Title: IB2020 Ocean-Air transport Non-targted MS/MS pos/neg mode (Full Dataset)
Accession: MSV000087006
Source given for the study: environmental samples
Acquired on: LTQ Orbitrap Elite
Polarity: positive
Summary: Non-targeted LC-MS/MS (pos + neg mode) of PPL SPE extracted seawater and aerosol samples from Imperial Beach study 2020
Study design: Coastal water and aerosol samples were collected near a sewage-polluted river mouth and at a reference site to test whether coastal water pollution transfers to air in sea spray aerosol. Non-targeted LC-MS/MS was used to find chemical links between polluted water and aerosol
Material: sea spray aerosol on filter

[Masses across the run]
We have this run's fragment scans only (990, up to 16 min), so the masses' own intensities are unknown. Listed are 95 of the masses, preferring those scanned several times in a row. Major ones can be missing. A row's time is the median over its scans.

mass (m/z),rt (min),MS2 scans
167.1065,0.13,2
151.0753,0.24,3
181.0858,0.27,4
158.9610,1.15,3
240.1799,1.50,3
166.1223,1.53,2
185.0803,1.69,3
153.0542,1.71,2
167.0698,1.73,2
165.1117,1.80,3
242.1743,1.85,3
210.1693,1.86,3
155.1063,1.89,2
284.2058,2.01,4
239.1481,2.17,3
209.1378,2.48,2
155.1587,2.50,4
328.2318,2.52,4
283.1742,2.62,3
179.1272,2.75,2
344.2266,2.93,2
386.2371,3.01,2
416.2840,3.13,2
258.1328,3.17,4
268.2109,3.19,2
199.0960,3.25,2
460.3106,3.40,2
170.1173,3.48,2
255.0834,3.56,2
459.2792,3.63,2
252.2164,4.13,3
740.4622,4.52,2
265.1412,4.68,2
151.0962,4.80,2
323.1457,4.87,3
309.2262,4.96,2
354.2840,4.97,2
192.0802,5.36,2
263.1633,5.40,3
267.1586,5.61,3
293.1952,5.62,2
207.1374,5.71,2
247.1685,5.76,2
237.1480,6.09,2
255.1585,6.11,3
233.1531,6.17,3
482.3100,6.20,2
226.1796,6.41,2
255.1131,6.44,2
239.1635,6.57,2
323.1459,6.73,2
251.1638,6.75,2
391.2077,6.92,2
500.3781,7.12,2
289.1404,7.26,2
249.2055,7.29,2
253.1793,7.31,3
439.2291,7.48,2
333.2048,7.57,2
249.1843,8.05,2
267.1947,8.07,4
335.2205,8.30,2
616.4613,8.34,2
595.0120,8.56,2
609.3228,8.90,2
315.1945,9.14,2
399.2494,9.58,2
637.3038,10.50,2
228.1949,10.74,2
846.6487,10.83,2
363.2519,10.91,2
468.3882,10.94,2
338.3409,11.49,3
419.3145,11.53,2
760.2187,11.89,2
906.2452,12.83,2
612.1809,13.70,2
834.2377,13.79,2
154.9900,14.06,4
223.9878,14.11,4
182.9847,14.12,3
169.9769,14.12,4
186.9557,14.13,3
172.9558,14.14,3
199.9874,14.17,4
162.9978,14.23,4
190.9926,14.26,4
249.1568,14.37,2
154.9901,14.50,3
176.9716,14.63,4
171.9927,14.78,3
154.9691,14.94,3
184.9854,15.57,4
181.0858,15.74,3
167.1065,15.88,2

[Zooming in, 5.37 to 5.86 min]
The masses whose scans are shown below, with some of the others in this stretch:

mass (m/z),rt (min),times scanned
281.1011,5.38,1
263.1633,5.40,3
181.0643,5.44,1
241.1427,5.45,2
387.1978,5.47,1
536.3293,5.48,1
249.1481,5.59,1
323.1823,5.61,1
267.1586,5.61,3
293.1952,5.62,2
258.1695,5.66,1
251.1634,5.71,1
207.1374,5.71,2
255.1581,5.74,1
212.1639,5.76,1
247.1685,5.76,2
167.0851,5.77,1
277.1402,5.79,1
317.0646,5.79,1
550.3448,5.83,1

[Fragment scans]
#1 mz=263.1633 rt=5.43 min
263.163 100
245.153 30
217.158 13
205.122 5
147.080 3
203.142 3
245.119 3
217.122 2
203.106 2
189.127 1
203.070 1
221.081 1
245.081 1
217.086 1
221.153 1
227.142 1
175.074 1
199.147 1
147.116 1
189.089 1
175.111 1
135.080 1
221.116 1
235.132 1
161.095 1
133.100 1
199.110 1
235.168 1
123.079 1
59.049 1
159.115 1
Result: Likely formula C16H22O3 ([M+H]+, ion C16H23O3+).
Peak assignments: 263.163: precursor; 245.153: C16H21O2+ loss of H2O; 217.158: C15H21O+ loss of CH2O2; 217.122: C14H17O2+ loss of C2H6O; 205.122: C13H17O2+ loss of C3H6O; 203.142: C14H19O+ loss of C2H4O2; 203.106: C13H15O2+ loss of C3H8O; 189.127: C13H17O+ loss of C3H6O2; 147.080: C10H11O+

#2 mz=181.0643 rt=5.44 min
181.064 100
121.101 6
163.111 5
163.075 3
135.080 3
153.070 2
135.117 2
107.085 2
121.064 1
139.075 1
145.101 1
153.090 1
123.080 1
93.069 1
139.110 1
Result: Composition C13H9O+; not identified further. May be an in-source fragment.

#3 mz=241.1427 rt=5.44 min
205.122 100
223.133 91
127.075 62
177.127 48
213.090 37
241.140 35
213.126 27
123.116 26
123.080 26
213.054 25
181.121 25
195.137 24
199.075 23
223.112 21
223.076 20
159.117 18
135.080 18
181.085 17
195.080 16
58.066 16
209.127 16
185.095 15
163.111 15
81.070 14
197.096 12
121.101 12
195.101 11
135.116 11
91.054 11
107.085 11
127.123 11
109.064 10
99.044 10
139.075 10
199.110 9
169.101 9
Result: Likely formula C13H20O4 ([M+H]+, ion C13H21O4+).
Peak assignments: 241.140: precursor; 223.133: C13H19O3+ loss of H2O; 205.122: C13H17O2+ loss of 2 H2O; 195.137: C12H19O2+ loss of CH2O2; 195.101: C11H15O3+ loss of C2H6O; 181.121: C11H17O2+ loss of C2H4O2; 181.085: C10H13O3+ loss of C3H8O; 177.127: C12H17O+ loss of CH2O2 + H2O; 169.101: C13H13+; 163.111: C11H15O+ loss of C2H6O3; 159.117: C12H15+; 139.075: C8H11O2+; 135.116: C10H15+; 135.080: C9H11O+; 127.075: C7H11O2+; 123.116: C9H15+; 123.080: C8H11O+; 121.101: C9H13+; 109.064: C7H9O+; 107.085: C8H11+; 99.044: C5H7O2+; 91.054: C7H7+; 81.070: C6H9+

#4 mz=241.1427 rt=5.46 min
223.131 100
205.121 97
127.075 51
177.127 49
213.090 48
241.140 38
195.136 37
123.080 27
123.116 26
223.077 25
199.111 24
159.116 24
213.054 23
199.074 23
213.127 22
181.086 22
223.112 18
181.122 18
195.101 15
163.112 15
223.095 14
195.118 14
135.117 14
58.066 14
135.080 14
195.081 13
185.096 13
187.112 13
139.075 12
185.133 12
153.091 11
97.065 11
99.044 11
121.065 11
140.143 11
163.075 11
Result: Likely formula C13H20O4 ([M+H]+, ion C13H21O4+).
Peak assignments: 241.140: precursor; 223.131: C13H19O3+ loss of H2O; 205.121: C13H17O2+ loss of 2 H2O; 195.101: C11H15O3+ loss of C2H6O; 187.112: C13H15O+ loss of 3 H2O; 181.122: C11H17O2+ loss of C2H4O2; 181.086: C10H13O3+ loss of C3H8O; 177.127: C12H17O+ loss of CH2O2 + H2O; 163.112: C11H15O+ loss of C2H6O3; 163.075: C10H11O2+; 159.116: C12H15+; 153.091: C9H13O2+ loss of C4H8O2; 139.075: C8H11O2+; 135.117: C10H15+; 135.080: C9H11O+; 127.075: C7H11O2+; 123.116: C9H15+; 123.080: C8H11O+; 121.065: C8H9O+; 99.044: C5H7O2+; 97.065: C6H9O+

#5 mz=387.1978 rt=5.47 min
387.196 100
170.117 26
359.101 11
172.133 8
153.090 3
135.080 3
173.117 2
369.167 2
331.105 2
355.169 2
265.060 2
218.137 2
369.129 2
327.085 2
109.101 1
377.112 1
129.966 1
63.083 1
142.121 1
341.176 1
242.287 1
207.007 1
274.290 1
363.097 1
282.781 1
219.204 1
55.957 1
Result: Composition C17H32NaO8+; not identified further. This ion alone may not settle the call.

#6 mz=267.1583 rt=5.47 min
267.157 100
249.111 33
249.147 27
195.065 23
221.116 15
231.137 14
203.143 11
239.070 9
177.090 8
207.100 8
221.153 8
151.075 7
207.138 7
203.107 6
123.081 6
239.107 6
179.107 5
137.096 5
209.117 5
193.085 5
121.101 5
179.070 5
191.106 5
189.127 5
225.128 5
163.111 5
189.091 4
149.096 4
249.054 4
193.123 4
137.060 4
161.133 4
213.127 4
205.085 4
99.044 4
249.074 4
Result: Composition C15H23O4+; not identified further.
Peak assignments: 267.157: precursor; 249.147: C15H21O3+ loss of H2O; 231.137: C15H19O2+ loss of 2 H2O; 221.153: C14H21O2+ loss of CH2O2; 221.116: C13H17O3+ loss of C2H6O; 213.127: C15H17O+ loss of 3 H2O; 209.117: C12H17O3+ loss of C3H6O; 207.138: C13H19O2+ loss of C2H4O2; 207.100: C12H15O3+ loss of C3H8O; 205.085: C12H13O3+; 203.143: C14H19O+ loss of CH2O2 + H2O; 195.065: C10H11O4+ loss of C5H12; 193.085: C11H13O3+ loss of C4H10O; 191.106: C12H15O2+ loss of C3H8O2; 189.127: C13H17O+ loss of C2H6O3; 189.091: C12H13O2+; 179.107: C11H15O2+ loss of C4H8O2; 179.070: C10H11O3+ loss of C5H12O; 177.090: C11H13O2+ loss of C4H10O2; 163.111: C11H15O+; 161.133: C12H17+; 151.075: C9H11O2+; 149.096: C10H13O+; 137.096: C9H13O+; 137.060: C8H9O2+; 123.081: C8H11O+; 121.101: C9H13+; 99.044: C5H7O2+
Ranked candidates for C15H22O4 [M+H]+: CC1=COC2OC3(C)CCC4C(C)CCC1C24OO3 0.11; something else 0.89

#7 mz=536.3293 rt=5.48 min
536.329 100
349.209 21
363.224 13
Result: Ion formula probably C26H47N3NaO7+.
Peak assignments: 536.329: precursor; 363.224: C18H32N2NaO4+; 349.209: C17H30N2NaO4+

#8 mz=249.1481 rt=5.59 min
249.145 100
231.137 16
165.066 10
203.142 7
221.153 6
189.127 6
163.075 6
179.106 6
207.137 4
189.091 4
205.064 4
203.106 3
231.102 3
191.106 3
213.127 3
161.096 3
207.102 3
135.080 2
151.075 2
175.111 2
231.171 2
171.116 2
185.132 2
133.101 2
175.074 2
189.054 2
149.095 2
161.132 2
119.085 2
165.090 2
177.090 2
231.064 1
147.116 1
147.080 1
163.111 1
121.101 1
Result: Losses from the precursor: H2O to 231.137, CO to 221.153, CH2O2 to 203.142, C2H4O2 to 189.127. Fragments with one fitting formula: 171.116 C13H15+, 163.111 C11H15O+, 161.132 C12H17+, 151.075 C9H11O2+, 149.095 C10H13O+, 147.116 C11H15+, 147.080 C10H11O+, 135.080 C9H11O+, 121.101 C9H13+, 119.085 C9H11+.

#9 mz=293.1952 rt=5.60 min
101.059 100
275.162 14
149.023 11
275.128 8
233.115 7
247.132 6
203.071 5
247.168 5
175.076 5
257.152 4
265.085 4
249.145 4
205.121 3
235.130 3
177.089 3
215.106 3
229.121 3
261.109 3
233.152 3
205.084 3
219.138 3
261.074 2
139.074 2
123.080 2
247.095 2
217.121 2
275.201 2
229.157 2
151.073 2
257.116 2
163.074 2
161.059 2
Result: Composition C14H29O6+; not identified further.
Peak assignments: 101.059: C5H9O2+

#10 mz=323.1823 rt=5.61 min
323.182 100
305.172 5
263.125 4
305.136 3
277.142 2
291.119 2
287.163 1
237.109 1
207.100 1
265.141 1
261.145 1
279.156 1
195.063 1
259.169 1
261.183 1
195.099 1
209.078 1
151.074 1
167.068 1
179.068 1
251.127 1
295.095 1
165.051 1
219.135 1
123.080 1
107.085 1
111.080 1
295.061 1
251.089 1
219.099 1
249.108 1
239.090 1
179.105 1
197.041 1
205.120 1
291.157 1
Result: Ion formula probably C16H28NaO5+. This ion alone may not settle the call.

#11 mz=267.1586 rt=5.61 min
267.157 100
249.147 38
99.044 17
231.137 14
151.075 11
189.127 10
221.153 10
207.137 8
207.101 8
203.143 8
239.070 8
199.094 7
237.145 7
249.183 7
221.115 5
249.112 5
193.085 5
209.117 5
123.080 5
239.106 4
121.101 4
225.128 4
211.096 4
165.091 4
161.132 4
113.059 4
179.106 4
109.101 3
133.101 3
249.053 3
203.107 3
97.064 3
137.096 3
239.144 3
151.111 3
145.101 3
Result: Composition C15H23O4+; not identified further.
Peak assignments: 267.157: precursor; 249.147: C15H21O3+ loss of H2O; 231.137: C15H19O2+ loss of 2 H2O; 221.153: C14H21O2+ loss of CH2O2; 211.096: C11H15O4+ loss of C4H8; 209.117: C12H17O3+ loss of C3H6O; 207.137: C13H19O2+ loss of C2H4O2; 207.101: C12H15O3+ loss of C3H8O; 203.143: C14H19O+ loss of CH2O2 + H2O; 203.107: C13H15O2+; 193.085: C11H13O3+ loss of C4H10O; 189.127: C13H17O+ loss of C2H6O3; 179.106: C11H15O2+ loss of C4H8O2; 165.091: C10H13O2+; 161.132: C12H17+; 151.111: C10H15O+; 151.075: C9H11O2+; 145.101: C11H13+; 137.096: C9H13O+; 133.101: C10H13+; 123.080: C8H11O+; 121.101: C9H13+; 113.059: C6H9O2+; 109.101: C8H13+; 99.044: C5H7O2+; 97.064: C6H9O+

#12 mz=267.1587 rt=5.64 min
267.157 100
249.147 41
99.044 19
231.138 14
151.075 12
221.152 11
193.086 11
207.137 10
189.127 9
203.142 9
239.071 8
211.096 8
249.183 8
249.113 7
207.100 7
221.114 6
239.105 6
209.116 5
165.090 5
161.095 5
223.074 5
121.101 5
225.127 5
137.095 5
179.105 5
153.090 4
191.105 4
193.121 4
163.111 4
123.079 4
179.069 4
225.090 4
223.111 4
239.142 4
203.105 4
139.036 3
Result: Composition C15H23O4+; not identified further.
Peak assignments: 267.157: precursor; 249.147: C15H21O3+ loss of H2O; 231.138: C15H19O2+ loss of 2 H2O; 221.152: C14H21O2+ loss of CH2O2; 211.096: C11H15O4+ loss of C4H8; 209.116: C12H17O3+ loss of C3H6O; 207.137: C13H19O2+ loss of C2H4O2; 207.100: C12H15O3+ loss of C3H8O; 203.142: C14H19O+ loss of CH2O2 + H2O; 203.105: C13H15O2+; 193.121: C12H17O2+ loss of C3H6O2; 193.086: C11H13O3+ loss of C4H10O; 189.127: C13H17O+ loss of C2H6O3; 179.105: C11H15O2+ loss of C4H8O2; 179.069: C10H11O3+ loss of C5H12O; 165.090: C10H13O2+; 163.111: C11H15O+; 161.095: C11H13O+; 153.090: C9H13O2+; 151.075: C9H11O2+; 137.095: C9H13O+; 123.079: C8H11O+; 121.101: C9H13+; 99.044: C5H7O2+

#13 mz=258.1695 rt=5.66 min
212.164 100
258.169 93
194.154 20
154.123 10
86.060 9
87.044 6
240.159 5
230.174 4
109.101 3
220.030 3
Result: Composition C13H24NO4+; not identified further. Likely class: Carboxylic acids and derivatives.
Peak assignments: 258.169: precursor; 240.159: C13H22NO3+ loss of H2O; 212.164: C12H22NO2+ loss of CH2O2; 194.154: C12H20NO+ loss of CH2O2 + H2O; 154.123: C9H16NO+; 87.044: C4H7O2+; 86.060: C4H8NO+

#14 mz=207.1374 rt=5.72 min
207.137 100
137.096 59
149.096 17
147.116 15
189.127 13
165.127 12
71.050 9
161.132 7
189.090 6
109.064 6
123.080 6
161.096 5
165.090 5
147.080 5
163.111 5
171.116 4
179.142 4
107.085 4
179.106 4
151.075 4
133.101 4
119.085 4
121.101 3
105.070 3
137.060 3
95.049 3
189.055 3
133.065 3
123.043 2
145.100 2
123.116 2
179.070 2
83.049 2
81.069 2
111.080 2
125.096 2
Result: Composition C13H19O2+; not identified further.
Peak assignments: 207.137: precursor; 189.127: C13H17O+ loss of H2O; 179.142: C12H19O+ loss of CO; 179.106: C11H15O2+ loss of C2H4; 171.116: C13H15+ loss of 2 H2O; 165.127: C11H17O+ loss of C2H2O; 165.090: C10H13O2+ loss of C3H6; 163.111: C11H15O+ loss of C2H4O; 161.132: C12H17+ loss of CH2O2; 161.096: C11H13O+ loss of C2H6O; 151.075: C9H11O2+ loss of C4H8; 149.096: C10H13O+ loss of C3H6O; 147.116: C11H15+ loss of C2H4O2; 147.080: C10H11O+ loss of C3H8O; 145.100: C11H13+ loss of C2H6O2; 137.096: C9H13O+ loss of C4H6O; 137.060: C8H9O2+ loss of C5H10; 133.101: C10H13+ loss of C3H6O2; 133.065: C9H9O+ loss of C4H10O; 123.080: C8H11O+ loss of C5H8O; 123.043: C7H7O2+ loss of C6H12; 121.101: C9H13+ loss of C4H6O2; 119.085: C9H11+ loss of C4H8O2; 109.064: C7H9O+ loss of C6H10O; 107.085: C8H11+; 105.070: C8H9+; 95.049: C6H7O+; 71.050: C4H7O+

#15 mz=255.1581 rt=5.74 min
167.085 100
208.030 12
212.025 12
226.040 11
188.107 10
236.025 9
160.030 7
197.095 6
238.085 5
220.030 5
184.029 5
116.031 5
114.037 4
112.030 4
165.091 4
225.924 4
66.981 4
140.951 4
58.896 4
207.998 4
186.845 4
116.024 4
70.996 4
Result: Ion formula probably C14H23O4+. This ion alone may not settle the call.
Peak assignments: 167.085: C13H11+; 165.091: C10H13O2+ loss of C4H10O2

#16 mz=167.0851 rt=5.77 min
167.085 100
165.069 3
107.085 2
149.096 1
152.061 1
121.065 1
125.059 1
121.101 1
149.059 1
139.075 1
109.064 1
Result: Unassigned.

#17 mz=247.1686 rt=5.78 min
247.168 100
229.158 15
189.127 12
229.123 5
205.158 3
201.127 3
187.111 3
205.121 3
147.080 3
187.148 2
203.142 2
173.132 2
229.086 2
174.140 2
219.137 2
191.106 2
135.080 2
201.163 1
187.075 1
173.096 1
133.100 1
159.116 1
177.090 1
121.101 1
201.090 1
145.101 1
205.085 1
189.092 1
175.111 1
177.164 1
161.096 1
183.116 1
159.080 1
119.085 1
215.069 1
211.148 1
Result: Likely formula C16H22O2 ([M+H]+, ion C16H23O2+).
Peak assignments: 247.168: precursor; 229.158: C16H21O+ loss of H2O; 219.137: C14H19O2+ loss of C2H4; 211.148: C16H19+ loss of 2 H2O; 205.158: C14H21O+ loss of C2H2O; 205.121: C13H17O2+ loss of C3H6; 203.142: C14H19O+ loss of C2H4O; 201.163: C15H21+ loss of CH2O2; 201.127: C14H17O+ loss of C2H6O; 191.106: C12H15O2+ loss of C4H8; 189.127: C13H17O+ loss of C3H6O; 187.148: C14H19+ loss of C2H4O2; 187.111: C13H15O+ loss of C3H8O; 183.116: C14H15+; 177.164: C13H21+ loss of C3H2O2; 177.090: C11H13O2+ loss of C5H10; 175.111: C12H15O+ loss of C4H8O; 174.140: C13H18+•; 173.132: C13H17+ loss of C3H6O2; 173.096: C12H13O+ loss of C4H10O; 161.096: C11H13O+ loss of C5H10O; 159.116: C12H15+ loss of C4H8O2; 159.080: C11H11O+ loss of C5H12O; 147.080: C10H11O+; 145.101: C11H13+; 135.080: C9H11O+; 133.100: C10H13+; 121.101: C9H13+; 119.085: C9H11+
Ranked candidates for C16H22O2 [M+H]+: CC(=O)C=C(C)C=CC1C(C)=CC(=O)CC1(C)C 0.06; 10-butyl-2-methyltricyclo[6.3.0.01,5]undec-10-ene-3,7-dione, CCCCC1=CC23C(CC(=O)C2C)CC(=O)C3C1 0.05; something else 0.89

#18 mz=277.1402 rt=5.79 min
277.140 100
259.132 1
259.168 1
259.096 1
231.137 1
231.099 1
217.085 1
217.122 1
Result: Composition C14H22NaO4+; not identified further. This ion alone may not settle the call.

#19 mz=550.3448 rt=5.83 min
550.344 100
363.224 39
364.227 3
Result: Ion formula probably C27H49N3NaO7+.
Peak assignments: 550.344: precursor; 363.224: C18H32N2NaO4+

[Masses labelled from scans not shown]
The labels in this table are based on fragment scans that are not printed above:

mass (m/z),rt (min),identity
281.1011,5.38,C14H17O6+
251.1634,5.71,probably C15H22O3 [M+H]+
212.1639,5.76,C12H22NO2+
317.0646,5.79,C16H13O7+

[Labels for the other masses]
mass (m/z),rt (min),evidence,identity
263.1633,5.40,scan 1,probably C16H22O3 [M+H]+
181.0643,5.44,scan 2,probably C13H9O+
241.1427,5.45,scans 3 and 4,probably C13H20O4 [M+H]+
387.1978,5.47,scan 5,probably C17H32NaO8+
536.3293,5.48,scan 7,tentatively C26H47N3NaO7+
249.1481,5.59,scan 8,unknown
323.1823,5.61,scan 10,tentatively C16H28NaO5+
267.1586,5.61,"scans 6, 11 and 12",C15H23O4+
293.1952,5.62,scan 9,C14H29O6+
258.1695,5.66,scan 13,C13H24NO4+
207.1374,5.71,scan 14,C13H19O2+
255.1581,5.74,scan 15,tentatively C14H23O4+
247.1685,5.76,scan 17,probably C16H22O2 [M+H]+
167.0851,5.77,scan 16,unknown
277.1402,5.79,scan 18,probably C14H22NaO4+
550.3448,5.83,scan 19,tentatively C27H49N3NaO7+